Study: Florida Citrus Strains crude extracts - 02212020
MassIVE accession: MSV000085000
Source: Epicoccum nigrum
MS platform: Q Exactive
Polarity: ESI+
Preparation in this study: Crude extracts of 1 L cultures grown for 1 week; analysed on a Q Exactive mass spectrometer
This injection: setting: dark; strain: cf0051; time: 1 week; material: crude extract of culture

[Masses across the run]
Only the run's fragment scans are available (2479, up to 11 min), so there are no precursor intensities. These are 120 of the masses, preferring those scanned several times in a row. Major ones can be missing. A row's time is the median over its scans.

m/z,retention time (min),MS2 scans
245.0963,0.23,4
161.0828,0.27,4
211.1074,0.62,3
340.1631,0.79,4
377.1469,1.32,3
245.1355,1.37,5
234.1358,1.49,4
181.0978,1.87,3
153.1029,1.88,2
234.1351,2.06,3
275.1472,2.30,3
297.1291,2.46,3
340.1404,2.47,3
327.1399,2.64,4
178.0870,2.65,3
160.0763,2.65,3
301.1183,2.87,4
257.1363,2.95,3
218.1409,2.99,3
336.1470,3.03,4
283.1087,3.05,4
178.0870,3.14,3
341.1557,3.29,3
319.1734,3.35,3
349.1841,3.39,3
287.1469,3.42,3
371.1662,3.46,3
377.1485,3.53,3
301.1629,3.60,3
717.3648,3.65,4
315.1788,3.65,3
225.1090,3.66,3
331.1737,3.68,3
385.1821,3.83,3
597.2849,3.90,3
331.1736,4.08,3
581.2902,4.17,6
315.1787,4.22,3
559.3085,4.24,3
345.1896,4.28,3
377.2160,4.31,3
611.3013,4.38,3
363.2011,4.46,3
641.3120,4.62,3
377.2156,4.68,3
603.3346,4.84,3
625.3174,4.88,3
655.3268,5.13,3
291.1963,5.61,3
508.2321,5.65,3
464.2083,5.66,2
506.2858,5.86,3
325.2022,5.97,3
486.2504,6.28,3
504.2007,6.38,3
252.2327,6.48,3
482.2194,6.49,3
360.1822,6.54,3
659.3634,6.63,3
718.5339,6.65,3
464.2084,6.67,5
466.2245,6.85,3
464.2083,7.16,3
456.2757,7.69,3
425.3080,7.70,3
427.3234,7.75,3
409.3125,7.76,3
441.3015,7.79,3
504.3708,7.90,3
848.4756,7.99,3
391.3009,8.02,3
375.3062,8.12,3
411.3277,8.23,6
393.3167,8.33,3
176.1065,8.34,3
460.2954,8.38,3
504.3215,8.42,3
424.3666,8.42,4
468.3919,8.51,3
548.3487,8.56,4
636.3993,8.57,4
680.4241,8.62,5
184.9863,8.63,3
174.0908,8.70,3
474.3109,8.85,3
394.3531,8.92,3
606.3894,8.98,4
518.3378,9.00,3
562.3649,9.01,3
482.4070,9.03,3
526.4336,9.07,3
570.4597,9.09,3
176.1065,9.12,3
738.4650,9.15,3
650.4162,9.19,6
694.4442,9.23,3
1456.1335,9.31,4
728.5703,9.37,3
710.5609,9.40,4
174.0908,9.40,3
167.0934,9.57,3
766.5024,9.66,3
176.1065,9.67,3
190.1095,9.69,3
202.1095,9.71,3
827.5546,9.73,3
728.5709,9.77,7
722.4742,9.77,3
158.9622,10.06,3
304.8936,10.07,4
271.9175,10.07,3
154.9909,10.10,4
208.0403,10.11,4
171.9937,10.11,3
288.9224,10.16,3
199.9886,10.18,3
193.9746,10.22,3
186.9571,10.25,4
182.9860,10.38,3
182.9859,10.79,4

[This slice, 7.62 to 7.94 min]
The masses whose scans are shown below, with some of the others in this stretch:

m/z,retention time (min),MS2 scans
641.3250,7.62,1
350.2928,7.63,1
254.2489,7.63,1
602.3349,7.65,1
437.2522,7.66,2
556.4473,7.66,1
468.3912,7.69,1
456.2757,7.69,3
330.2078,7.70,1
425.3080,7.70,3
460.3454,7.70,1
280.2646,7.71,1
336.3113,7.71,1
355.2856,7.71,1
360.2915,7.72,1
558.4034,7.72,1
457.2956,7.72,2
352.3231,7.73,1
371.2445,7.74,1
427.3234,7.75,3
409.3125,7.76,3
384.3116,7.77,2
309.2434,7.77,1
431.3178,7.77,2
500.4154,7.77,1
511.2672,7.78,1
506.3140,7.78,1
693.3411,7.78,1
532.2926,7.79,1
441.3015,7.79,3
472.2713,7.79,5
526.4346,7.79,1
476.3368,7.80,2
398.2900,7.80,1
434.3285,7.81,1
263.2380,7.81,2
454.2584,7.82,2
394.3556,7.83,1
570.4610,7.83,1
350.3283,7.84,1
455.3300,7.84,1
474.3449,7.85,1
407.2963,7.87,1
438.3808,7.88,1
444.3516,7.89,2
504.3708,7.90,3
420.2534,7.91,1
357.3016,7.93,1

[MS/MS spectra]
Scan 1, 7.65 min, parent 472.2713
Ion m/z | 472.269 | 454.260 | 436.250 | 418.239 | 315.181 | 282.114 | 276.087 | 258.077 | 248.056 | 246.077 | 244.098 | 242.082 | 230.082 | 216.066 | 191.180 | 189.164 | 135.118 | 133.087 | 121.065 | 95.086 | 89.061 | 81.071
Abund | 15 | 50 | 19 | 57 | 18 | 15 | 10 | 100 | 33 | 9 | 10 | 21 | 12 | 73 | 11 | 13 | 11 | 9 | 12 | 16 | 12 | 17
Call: Ion formula C27H38NO6+; adduct and structure open. (p = 1.00).
Assigned peaks: 472.269: C27H38NO6+ (precursor); 454.260: C27H36NO5+ (loss of H2O); 436.250: C27H34NO4+ (loss of 2 H2O); 418.239: C27H32NO3+ (loss of 3 H2O); 315.181: C16H27O6+ (loss of C11H11N); 282.114: C17H16NO3+ (loss of C10H22O3); 258.077: C14H12NO4+; 248.056: C12H10NO5+; 246.077: C13H12NO4+; 244.098: C14H14NO3+; 242.082: C14H12NO3+; 230.082: C13H12NO3+; 216.066: C12H10NO3+; 191.180: C14H23+; 189.164: C14H21+; 135.118: C10H15+; 121.065: C8H9O+; 95.086: C7H11+; 81.071: C6H9+

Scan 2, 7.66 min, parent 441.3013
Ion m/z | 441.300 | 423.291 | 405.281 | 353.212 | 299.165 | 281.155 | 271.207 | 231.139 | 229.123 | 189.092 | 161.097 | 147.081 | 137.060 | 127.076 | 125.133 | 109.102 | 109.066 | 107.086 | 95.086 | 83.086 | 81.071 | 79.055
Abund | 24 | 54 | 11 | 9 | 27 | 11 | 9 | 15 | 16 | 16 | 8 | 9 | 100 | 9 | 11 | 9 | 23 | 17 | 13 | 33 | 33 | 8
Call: Ion formula C28H41O4+; adduct and structure open. (p = 0.99).
Assigned peaks: 441.300: C28H41O4+ (precursor); 423.291: C28H39O3+ (loss of H2O); 405.281: C28H37O2+ (loss of 2 H2O); 353.212: C23H29O3+ (loss of C5H12O); 299.165: C19H23O3+ (loss of C9H18O); 281.155: C19H21O2+ (loss of C9H20O2); 271.207: C19H27O+ (loss of C9H14O3); 231.139: C15H19O2+; 229.123: C15H17O2+; 189.092: C12H13O2+; 161.097: C11H13O+; 147.081: C10H11O+; 137.060: C8H9O2+; 127.076: C7H11O2+; 125.133: C9H17+; 109.102: C8H13+; 109.066: C7H9O+; 107.086: C8H11+; 95.086: C7H11+; 83.086: C6H11+; 81.071: C6H9+; 79.055: C6H7+

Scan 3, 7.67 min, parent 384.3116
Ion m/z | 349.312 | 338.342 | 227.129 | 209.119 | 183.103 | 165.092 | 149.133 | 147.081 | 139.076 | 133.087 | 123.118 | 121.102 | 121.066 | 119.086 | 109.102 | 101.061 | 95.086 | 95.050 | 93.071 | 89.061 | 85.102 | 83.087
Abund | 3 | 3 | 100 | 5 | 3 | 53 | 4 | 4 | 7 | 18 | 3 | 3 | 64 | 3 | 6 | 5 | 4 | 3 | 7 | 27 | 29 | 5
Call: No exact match. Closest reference: MG 18:3 ([M+NH4]+ 370.2952), shifted by +14.0157 (+CH2). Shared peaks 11, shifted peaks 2. Formula C22H38O4, [M+NH4]+. Likely change: one more CH2 (methylated form or homolog). The formula is firmer than the structure.
Assigned peaks: 227.129: C12H19O4+ (loss of C10H23N); 209.119: C12H17O3+; 183.103: C10H15O3+; 165.092: C10H13O2+; 147.081: C10H11O+; 139.076: C8H11O2+; 121.066: C8H9O+; 95.050: C6H7O+; 93.071: C7H9+; 85.102: C6H13+

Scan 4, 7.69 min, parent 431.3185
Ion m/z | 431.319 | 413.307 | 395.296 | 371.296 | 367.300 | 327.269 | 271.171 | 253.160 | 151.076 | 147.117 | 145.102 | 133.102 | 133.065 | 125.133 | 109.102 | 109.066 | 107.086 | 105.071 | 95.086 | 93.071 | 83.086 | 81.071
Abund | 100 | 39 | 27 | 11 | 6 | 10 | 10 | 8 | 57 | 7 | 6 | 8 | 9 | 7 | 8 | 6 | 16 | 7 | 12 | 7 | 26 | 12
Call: Ion formula C27H43O4+; adduct and structure open. (p = 0.91).
Assigned peaks: 431.319: C27H43O4+ (precursor); 413.307: C27H41O3+ (loss of H2O); 395.296: C27H39O2+ (loss of 2 H2O); 371.296: C25H39O2+ (loss of C2H4O2); 367.300: C26H39O+ (loss of CH2O2 + H2O); 327.269: C23H35O+ (loss of C4H8O3); 271.171: C18H23O2+ (loss of C9H20O2); 151.076: C9H11O2+; 147.117: C11H15+; 145.102: C11H13+; 133.102: C10H13+; 133.065: C9H9O+; 125.133: C9H17+; 109.102: C8H13+; 109.066: C7H9O+; 107.086: C8H11+; 105.071: C8H9+; 95.086: C7H11+; 93.071: C7H9+; 83.086: C6H11+; 81.071: C6H9+

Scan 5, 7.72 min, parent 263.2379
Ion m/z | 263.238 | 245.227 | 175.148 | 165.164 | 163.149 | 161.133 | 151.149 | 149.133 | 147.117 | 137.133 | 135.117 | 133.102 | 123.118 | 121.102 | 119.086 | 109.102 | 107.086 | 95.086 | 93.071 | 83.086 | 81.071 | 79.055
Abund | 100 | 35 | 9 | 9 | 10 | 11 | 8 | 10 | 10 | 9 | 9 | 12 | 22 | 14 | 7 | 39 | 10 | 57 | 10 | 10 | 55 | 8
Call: Ion formula C18H31O+; adduct and structure open. (p = 1.00).
Assigned peaks: 263.238: C18H31O+ (precursor); 245.227: C18H29+ (loss of H2O); 175.148: C13H19+ (loss of C5H12O); 165.164: C12H21+ (loss of C6H10O); 163.149: C12H19+ (loss of C6H12O); 161.133: C12H17+ (loss of C6H14O); 151.149: C11H19+ (loss of C7H12O); 149.133: C11H17+ (loss of C7H14O); 147.117: C11H15+ (loss of C7H16O); 137.133: C10H17+ (loss of C8H14O); 135.117: C10H15+ (loss of C8H16O); 133.102: C10H13+ (loss of C8H18O); 123.118: C9H15+ (loss of C9H16O); 121.102: C9H13+ (loss of C9H18O); 119.086: C9H11+ (loss of C9H20O); 109.102: C8H13+ (loss of C10H18O); 107.086: C8H11+ (loss of C10H20O); 95.086: C7H11+ (loss of C11H20O); 93.071: C7H9+ (loss of C11H22O); 83.086: C6H11+ (loss of C12H20O); 81.071: C6H9+ (loss of C12H22O); 79.055: C6H7+ (loss of C12H24O)

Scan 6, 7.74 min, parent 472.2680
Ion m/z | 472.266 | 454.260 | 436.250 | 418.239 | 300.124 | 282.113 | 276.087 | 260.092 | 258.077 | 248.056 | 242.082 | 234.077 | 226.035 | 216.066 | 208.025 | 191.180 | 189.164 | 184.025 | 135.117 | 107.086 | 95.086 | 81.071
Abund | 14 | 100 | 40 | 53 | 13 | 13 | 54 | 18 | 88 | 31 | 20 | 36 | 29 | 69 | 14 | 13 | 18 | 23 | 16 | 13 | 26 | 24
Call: Formula candidates: C25H39NNaO6+ 0.58. The first would be C25H39NO6 as [M+Na]+. Under C25H39NNaO6+: fragment formulas: 454.260 C25H37NNaO5+, 276.087 C14H14NO5+, 260.092 C14H14NO4+, 258.077 C14H12NO4+, 248.056 C12H10NO5+, 242.082 C14H12NO3+, 234.077 C12H12NO4+, 226.035 C9H8NO6+, 216.066 C12H10NO3+, 208.025 C9H6NO5+, 191.180 C14H23+, 189.164 C14H21+, 184.025 C7H6NO5+, 135.117 C10H15+, 107.086 C8H11+, 95.086 C7H11+, 81.071 C6H9+.

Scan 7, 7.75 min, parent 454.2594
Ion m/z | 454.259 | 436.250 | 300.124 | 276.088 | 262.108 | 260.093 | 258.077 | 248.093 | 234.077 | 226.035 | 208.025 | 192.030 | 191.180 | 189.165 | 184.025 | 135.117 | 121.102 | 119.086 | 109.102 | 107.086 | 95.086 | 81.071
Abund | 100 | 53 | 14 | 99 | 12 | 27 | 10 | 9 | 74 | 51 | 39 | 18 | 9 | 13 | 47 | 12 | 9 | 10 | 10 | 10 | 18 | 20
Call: Formula candidates: C27H36NO5+ 0.85. Under C27H36NO5+: peaks explained: 436.250 C27H34NO4+, 300.124 C17H18NO4+, 276.088 C14H14NO5+, 262.108 C14H16NO4+, 260.093 C14H14NO4+, 258.077 C14H12NO4+, 248.093 C13H14NO4+, 234.077 C12H12NO4+, 208.025 C9H6NO5+, 192.030 C9H6NO4+, 191.180 C14H23+, 189.165 C14H21+, 184.025 C7H6NO5+, 135.117 C10H15+, 121.102 C9H13+, 119.086 C9H11+, 109.102 C8H13+, 107.086 C8H11+, 95.086 C7H11+, 81.071 C6H9+. Precursor loses H2O to 436.250.

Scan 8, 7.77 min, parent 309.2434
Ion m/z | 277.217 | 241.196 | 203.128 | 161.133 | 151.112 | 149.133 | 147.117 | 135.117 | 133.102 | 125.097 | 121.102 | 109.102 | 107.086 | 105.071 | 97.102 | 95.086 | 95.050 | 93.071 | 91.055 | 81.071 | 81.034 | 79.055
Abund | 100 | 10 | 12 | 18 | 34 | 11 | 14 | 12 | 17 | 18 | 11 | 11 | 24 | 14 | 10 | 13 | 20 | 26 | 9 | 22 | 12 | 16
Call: Likely the lipid FA 18:3;O methyl ester (C19H32O3, [M+H]+). (p = 0.75).
Assigned peaks: 277.217: C18H29O2+ (loss of CH4O); 241.196: C18H25+; 161.133: C12H17+ (loss of C7H16O3); 151.112: C10H15O+ (loss of C9H18O2); 149.133: C11H17+ (loss of C8H16O3); 147.117: C11H15+ (loss of C8H18O3); 135.117: C10H15+ (loss of C9H18O3); 133.102: C10H13+ (loss of C9H20O3); 125.097: C8H13O+ (loss of C11H20O2); 121.102: C9H13+ (loss of C10H20O3); 109.102: C8H13+; 107.086: C8H11+; 105.071: C8H9+; 97.102: C7H13+; 95.086: C7H11+; 95.050: C6H7O+; 93.071: C7H9+; 91.055: C7H7+; 81.071: C6H9+; 81.034: C5H5O+; 79.055: C6H7+

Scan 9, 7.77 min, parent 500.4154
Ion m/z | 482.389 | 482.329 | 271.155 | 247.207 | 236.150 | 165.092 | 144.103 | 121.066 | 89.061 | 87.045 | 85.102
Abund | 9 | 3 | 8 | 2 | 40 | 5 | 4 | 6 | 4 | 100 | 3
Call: Small ions: 121.066 C8H9O+, 87.045 C4H7O2+.

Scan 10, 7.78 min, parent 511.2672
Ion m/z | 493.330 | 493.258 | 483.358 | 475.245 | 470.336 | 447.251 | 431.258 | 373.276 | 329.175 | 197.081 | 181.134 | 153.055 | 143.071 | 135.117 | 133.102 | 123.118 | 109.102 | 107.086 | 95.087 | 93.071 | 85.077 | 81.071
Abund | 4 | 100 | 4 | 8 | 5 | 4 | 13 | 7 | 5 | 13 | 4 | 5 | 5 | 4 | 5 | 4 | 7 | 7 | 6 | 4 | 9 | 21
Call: Formula candidates: C25H39N2O9+ 0.87. The first would be C25H38N2O9 as [M+H]+. Under C25H39N2O9+: assigned ions: 493.258 C25H37N2O8+, 475.245 C25H35N2O7+, 447.251 C24H35N2O6+, 431.258 C24H35N2O5+, 373.276 C24H37O3+, 197.081 C10H13O4+, 181.134 C10H17N2O+, 153.055 C8H9O3+, 143.071 C7H11O3+, 135.117 C10H15+, 133.102 C10H13+, 109.102 C8H13+, 107.086 C8H11+, 95.087 C7H11+, 93.071 C7H9+, 85.077 C4H9N2+, 81.071 C6H9+. Precursor loses H2O to 493.258.

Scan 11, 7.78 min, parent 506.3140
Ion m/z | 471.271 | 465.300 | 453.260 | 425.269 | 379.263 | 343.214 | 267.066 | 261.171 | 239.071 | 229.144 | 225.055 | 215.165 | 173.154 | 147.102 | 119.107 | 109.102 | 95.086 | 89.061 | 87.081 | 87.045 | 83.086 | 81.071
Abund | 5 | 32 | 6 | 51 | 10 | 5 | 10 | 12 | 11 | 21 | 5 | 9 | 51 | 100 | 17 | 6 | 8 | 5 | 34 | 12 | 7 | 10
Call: Ion formula probably C28H44NO7+. (p = 0.63).
Assigned peaks: 343.214: C18H31O6+ (loss of C10H13NO); 267.066: C16H11O4+; 261.171: C13H25O5+; 239.071: C15H11O3+; 229.144: C12H21O4+; 225.055: C14H9O3+; 215.165: C12H23O3+; 173.154: C10H21O2+; 147.102: C7H15O3+; 119.107: C6H15O2+; 109.102: C8H13+; 95.086: C7H11+; 87.081: C5H11O+; 87.045: C4H7O2+; 83.086: C6H11+; 81.071: C6H9+

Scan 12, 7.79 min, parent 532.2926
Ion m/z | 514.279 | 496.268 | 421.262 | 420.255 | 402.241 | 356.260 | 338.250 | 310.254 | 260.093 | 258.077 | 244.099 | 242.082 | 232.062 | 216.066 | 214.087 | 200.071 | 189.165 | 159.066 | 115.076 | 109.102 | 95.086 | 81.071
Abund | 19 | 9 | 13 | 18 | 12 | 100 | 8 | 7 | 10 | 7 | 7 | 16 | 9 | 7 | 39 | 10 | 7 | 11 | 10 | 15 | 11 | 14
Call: Level 4: C29H42NO8+.
Assigned peaks: 421.262: C24H37O6+ (loss of C5H5NO2); 420.255: C27H34NO3+; 402.241: C24H34O5+•; 356.260: C23H34NO2+ (loss of C6H8O6); 338.250: C23H32NO+ (loss of C6H10O7); 310.254: C22H32N+; 260.093: C14H14NO4+; 258.077: C14H12NO4+; 244.099: C14H14NO3+; 242.082: C14H12NO3+; 232.062: C12H10NO4+; 216.066: C12H10NO3+; 214.087: C13H12NO2+; 200.071: C12H10NO2+; 189.165: C14H21+; 159.066: C7H11O4+; 115.076: C6H11O2+; 109.102: C8H13+; 95.086: C7H11+; 81.071: C6H9+

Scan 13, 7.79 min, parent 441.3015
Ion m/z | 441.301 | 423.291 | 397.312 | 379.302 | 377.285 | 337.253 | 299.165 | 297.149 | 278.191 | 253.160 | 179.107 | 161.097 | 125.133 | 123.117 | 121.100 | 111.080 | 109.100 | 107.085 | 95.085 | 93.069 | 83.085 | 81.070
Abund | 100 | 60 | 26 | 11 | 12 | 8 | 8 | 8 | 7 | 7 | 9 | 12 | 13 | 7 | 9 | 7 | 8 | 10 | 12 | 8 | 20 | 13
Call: Ion formula C28H41O4+; adduct and structure open. (p = 1.00).
Assigned peaks: 441.301: C28H41O4+ (precursor); 423.291: C28H39O3+ (loss of H2O); 397.312: C27H41O2+ (loss of CO2); 379.302: C27H39O+ (loss of CH2O3); 377.285: C27H37O+ (loss of CH2O2 + H2O); 299.165: C19H23O3+ (loss of C9H18O); 253.160: C18H21O+ (loss of C10H20O3); 179.107: C11H15O2+; 161.097: C11H13O+; 125.133: C9H17+; 123.117: C9H15+; 83.085: C6H11+; 81.070: C6H9+

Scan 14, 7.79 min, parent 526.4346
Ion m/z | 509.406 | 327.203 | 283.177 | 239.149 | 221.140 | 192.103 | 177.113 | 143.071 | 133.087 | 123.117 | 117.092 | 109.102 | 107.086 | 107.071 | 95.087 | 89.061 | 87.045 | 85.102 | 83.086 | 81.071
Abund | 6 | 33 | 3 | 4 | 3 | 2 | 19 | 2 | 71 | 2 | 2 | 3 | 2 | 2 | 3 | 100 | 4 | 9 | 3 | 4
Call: Ion C27H60NO8+, likely [M+NH4]+ of C27H56O8; structure open. (p = 0.97).
Ranked candidates for C27H56O8 [M+NH4]+: 0.19 CCCCCCCCCCCCCOCCOCCOCCOCCOCCOCCOCCO; 0.10 CCCCCCCCCCCC(C)OCCOCCOCCOCCOCCOCCOCCO (in silico); 0.71 something else
Assigned peaks: 509.406: C27H57O8+ (loss of NH3); 327.203: C14H31O8+ (loss of C13H29N); 85.102: C6H13+

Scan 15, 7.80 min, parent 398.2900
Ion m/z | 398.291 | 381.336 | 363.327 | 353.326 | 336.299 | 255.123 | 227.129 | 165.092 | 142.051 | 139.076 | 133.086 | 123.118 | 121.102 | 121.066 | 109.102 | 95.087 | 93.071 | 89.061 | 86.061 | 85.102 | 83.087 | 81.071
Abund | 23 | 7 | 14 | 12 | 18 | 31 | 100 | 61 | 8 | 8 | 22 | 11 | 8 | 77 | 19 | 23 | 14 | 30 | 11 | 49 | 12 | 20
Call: Ion C22H40NO5+, likely [M+NH4]+ of C22H36O5; structure open. (p = 0.95).
Assigned peaks: 398.291: C22H40NO5+ (precursor); 255.123: C13H19O5+ (loss of C9H21N); 227.129: C12H19O4+ (loss of C10H21NO); 165.092: C10H13O2+; 139.076: C8H11O2+; 123.118: C9H15+; 121.102: C9H13+; 121.066: C8H9O+; 109.102: C8H13+; 95.087: C7H11+; 93.071: C7H9+; 85.102: C6H13+; 83.087: C6H11+; 81.071: C6H9+

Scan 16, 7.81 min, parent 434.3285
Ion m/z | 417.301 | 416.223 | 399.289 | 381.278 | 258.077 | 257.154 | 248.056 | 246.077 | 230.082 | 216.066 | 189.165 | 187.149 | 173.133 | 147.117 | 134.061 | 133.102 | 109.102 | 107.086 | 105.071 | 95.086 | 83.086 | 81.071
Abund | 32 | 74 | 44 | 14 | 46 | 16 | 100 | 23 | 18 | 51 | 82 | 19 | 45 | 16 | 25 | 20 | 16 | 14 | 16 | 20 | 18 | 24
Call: Ion formula probably C26H44NO4+. (p = 0.87).
Ranked candidates for C26H40O4 [M+NH4]+: 0.22 Methandriol dipropionate, CCC(=O)OC1CCC2(C)C(=CCC3C2CCC2(C)C3CCC2(C)OC(=O)CC)C1; 0.78 something else
Assigned peaks: 417.301: C26H41O4+ (loss of NH3); 189.165: C14H21+; 187.149: C14H19+; 173.133: C13H17+; 147.117: C11H15+; 134.061: C8H8NO+; 133.102: C10H13+; 109.102: C8H13+; 107.086: C8H11+; 105.071: C8H9+; 95.086: C7H11+; 83.086: C6H11+; 81.071: C6H9+

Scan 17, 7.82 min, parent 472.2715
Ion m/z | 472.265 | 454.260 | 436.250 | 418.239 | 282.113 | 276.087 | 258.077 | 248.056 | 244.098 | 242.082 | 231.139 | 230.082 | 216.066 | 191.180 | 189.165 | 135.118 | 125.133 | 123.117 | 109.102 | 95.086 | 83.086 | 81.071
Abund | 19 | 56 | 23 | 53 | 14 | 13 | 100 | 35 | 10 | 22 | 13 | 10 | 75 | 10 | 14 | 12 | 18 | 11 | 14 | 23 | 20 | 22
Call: Ion formula C27H38NO6+; adduct and structure open. (p = 1.00).
Assigned peaks: 454.260: C27H36NO5+ (loss of H2O); 436.250: C27H34NO4+ (loss of 2 H2O); 418.239: C27H32NO3+ (loss of 3 H2O); 282.113: C17H16NO3+ (loss of C10H22O3); 258.077: C14H12NO4+; 248.056: C12H10NO5+; 244.098: C14H14NO3+; 242.082: C14H12NO3+; 231.139: C15H19O2+; 230.082: C13H12NO3+; 216.066: C12H10NO3+; 191.180: C14H23+; 189.165: C14H21+; 135.118: C10H15+; 125.133: C9H17+; 123.117: C9H15+; 109.102: C8H13+; 95.086: C7H11+; 83.086: C6H11+; 81.071: C6H9+

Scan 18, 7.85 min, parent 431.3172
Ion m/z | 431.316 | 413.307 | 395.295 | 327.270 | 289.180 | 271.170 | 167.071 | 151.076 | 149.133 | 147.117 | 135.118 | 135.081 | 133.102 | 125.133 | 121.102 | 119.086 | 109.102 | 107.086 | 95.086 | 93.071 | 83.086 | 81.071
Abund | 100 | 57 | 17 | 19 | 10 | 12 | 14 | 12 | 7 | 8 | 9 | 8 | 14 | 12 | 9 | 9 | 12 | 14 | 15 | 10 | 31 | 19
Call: Ion formula C27H43O4+; adduct and structure open. (p = 0.99).
Assigned peaks: 431.316: C27H43O4+ (precursor); 413.307: C27H41O3+ (loss of H2O); 327.270: C23H35O+ (loss of C4H8O3); 289.180: C18H25O3+ (loss of C9H18O); 271.170: C18H23O2+ (loss of C9H20O2); 167.071: C9H11O3+; 151.076: C9H11O2+; 149.133: C11H17+; 147.117: C11H15+; 135.118: C10H15+; 135.081: C9H11O+; 133.102: C10H13+; 125.133: C9H17+; 121.102: C9H13+; 119.086: C9H11+; 109.102: C8H13+; 107.086: C8H11+; 95.086: C7H11+; 93.071: C7H9+; 83.086: C6H11+; 81.071: C6H9+

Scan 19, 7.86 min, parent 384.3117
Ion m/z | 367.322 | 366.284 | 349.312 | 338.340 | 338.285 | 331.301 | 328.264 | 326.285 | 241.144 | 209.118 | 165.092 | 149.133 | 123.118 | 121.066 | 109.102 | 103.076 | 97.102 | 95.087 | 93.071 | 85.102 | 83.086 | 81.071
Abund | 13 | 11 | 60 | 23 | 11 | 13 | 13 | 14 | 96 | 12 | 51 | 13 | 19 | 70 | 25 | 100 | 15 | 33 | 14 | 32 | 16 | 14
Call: Ion C22H42NO4+, likely [M+NH4]+ of C22H38O4; structure open. (p = 0.84).
Ranked candidates for C22H38O4 [M+NH4]+: 0.15 1-[2-[2-(2-methoxyethoxy)ethoxy]ethoxy]-4-nonylbenzene, CCCCCCCCCc1ccc(OCCOCCOCCOC)cc1; 0.05 CCCCCCC(C)(C)c1ccc(OCCOCCOCCOC)cc1 (in silico); 0.80 something else
Assigned peaks: 241.144: C13H21O4+ (loss of C9H21N); 209.118: C12H17O3+; 165.092: C10H13O2+; 149.133: C11H17+; 123.118: C9H15+; 121.066: C8H9O+; 109.102: C8H13+; 103.076: C5H11O2+; 97.102: C7H13+; 95.087: C7H11+; 93.071: C7H9+; 85.102: C6H13+; 83.086: C6H11+; 81.071: C6H9+

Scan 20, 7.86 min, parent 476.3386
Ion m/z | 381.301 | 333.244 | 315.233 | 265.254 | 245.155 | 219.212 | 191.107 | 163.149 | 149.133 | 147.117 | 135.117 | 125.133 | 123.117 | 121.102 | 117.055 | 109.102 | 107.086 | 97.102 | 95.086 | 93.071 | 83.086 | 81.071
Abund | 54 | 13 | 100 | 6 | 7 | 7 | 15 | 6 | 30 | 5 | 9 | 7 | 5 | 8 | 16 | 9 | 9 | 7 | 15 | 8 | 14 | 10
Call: Ion formula probably C28H46NO5+. (p = 0.89).
Assigned peaks: 381.301: C23H41O4+ (loss of C5H5NO); 333.244: C21H33O3+ (loss of C7H13NO2); 315.233: C21H31O2+ (loss of C7H15NO3); 265.254: C18H33O+; 245.155: C16H21O2+; 219.212: C16H27+; 191.107: C12H15O2+; 163.149: C12H19+; 149.133: C11H17+; 147.117: C11H15+; 135.117: C10H15+; 125.133: C9H17+; 123.117: C9H15+; 121.102: C9H13+; 117.055: C5H9O3+; 109.102: C8H13+; 107.086: C8H11+; 97.102: C7H13+; 95.086: C7H11+; 93.071: C7H9+; 83.086: C6H11+; 81.071: C6H9+

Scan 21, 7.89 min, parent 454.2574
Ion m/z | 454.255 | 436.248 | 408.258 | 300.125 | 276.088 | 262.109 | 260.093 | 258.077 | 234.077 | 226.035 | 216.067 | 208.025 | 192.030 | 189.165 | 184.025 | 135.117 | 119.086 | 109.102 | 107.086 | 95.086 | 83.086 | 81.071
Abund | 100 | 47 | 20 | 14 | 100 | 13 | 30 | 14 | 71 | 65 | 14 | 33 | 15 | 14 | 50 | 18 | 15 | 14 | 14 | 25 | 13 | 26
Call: Precursor loses H2O to 436.248. Small ions: 135.117 C10H15+, 119.086 C9H11+, 109.102 C8H13+, 107.086 C8H11+, 95.086 C7H11+, 83.086 C6H11+, 81.071 C6H9+.

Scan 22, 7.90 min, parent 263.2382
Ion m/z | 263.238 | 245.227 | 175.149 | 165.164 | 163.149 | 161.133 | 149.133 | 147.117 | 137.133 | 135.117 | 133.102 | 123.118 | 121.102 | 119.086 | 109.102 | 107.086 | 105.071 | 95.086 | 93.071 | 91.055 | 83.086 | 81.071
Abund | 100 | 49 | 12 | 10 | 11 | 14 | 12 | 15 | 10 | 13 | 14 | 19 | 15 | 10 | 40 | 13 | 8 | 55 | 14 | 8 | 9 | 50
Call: Ion formula C18H31O+; adduct and structure open. (p = 1.00).
Assigned peaks: 263.238: C18H31O+ (precursor); 245.227: C18H29+ (loss of H2O); 175.149: C13H19+ (loss of C5H12O); 165.164: C12H21+ (loss of C6H10O); 163.149: C12H19+ (loss of C6H12O); 161.133: C12H17+ (loss of C6H14O); 149.133: C11H17+ (loss of C7H14O); 147.117: C11H15+ (loss of C7H16O); 137.133: C10H17+ (loss of C8H14O); 135.117: C10H15+ (loss of C8H16O); 133.102: C10H13+ (loss of C8H18O); 123.118: C9H15+ (loss of C9H16O); 121.102: C9H13+ (loss of C9H18O); 119.086: C9H11+ (loss of C9H20O); 109.102: C8H13+ (loss of C10H18O); 107.086: C8H11+ (loss of C10H20O); 105.071: C8H9+ (loss of C10H22O); 95.086: C7H11+ (loss of C11H20O); 93.071: C7H9+ (loss of C11H22O); 91.055: C7H7+ (loss of C11H24O); 83.086: C6H11+ (loss of C12H20O); 81.071: C6H9+ (loss of C12H22O)

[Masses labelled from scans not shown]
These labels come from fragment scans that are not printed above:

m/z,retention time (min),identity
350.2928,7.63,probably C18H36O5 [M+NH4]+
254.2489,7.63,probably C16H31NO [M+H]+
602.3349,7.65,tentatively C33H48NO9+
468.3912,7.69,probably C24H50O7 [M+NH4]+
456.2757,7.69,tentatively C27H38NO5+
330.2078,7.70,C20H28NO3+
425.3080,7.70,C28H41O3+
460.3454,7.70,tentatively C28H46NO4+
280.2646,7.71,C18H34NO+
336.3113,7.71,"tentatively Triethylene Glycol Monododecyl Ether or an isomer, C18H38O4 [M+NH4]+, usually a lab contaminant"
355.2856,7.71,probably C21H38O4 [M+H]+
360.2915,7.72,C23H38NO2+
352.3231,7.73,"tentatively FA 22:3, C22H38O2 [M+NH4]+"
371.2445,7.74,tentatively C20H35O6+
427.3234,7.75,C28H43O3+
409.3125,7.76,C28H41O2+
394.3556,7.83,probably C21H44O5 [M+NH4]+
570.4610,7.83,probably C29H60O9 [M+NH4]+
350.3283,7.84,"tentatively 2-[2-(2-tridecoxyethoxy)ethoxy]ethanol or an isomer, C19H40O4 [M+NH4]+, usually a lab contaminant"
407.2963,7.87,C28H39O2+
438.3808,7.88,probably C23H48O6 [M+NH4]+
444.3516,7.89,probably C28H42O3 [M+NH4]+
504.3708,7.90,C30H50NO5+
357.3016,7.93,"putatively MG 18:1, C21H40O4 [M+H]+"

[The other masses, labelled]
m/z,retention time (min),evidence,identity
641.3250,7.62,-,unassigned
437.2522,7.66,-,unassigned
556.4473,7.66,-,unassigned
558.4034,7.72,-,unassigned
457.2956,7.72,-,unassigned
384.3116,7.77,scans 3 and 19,probably C22H38O4 [M+NH4]+
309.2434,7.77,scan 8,"likely FA 18:3;O methyl ester, C19H32O3 [M+H]+"
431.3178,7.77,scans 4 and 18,C27H43O4+
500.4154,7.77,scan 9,unassigned
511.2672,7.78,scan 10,unassigned
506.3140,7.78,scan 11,tentatively C28H44NO7+
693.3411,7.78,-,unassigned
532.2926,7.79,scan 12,C29H42NO8+
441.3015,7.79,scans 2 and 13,C28H41O4+
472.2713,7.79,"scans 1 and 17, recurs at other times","C27H38NO6+ (perhaps background, or a peak's tail)"
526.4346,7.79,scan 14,probably C27H56O8 [M+NH4]+
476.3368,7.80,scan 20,tentatively C28H46NO5+
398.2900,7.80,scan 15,probably C22H36O5 [M+NH4]+
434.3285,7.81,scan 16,tentatively C26H44NO4+
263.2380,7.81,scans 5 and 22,C18H31O+
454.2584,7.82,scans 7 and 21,unassigned
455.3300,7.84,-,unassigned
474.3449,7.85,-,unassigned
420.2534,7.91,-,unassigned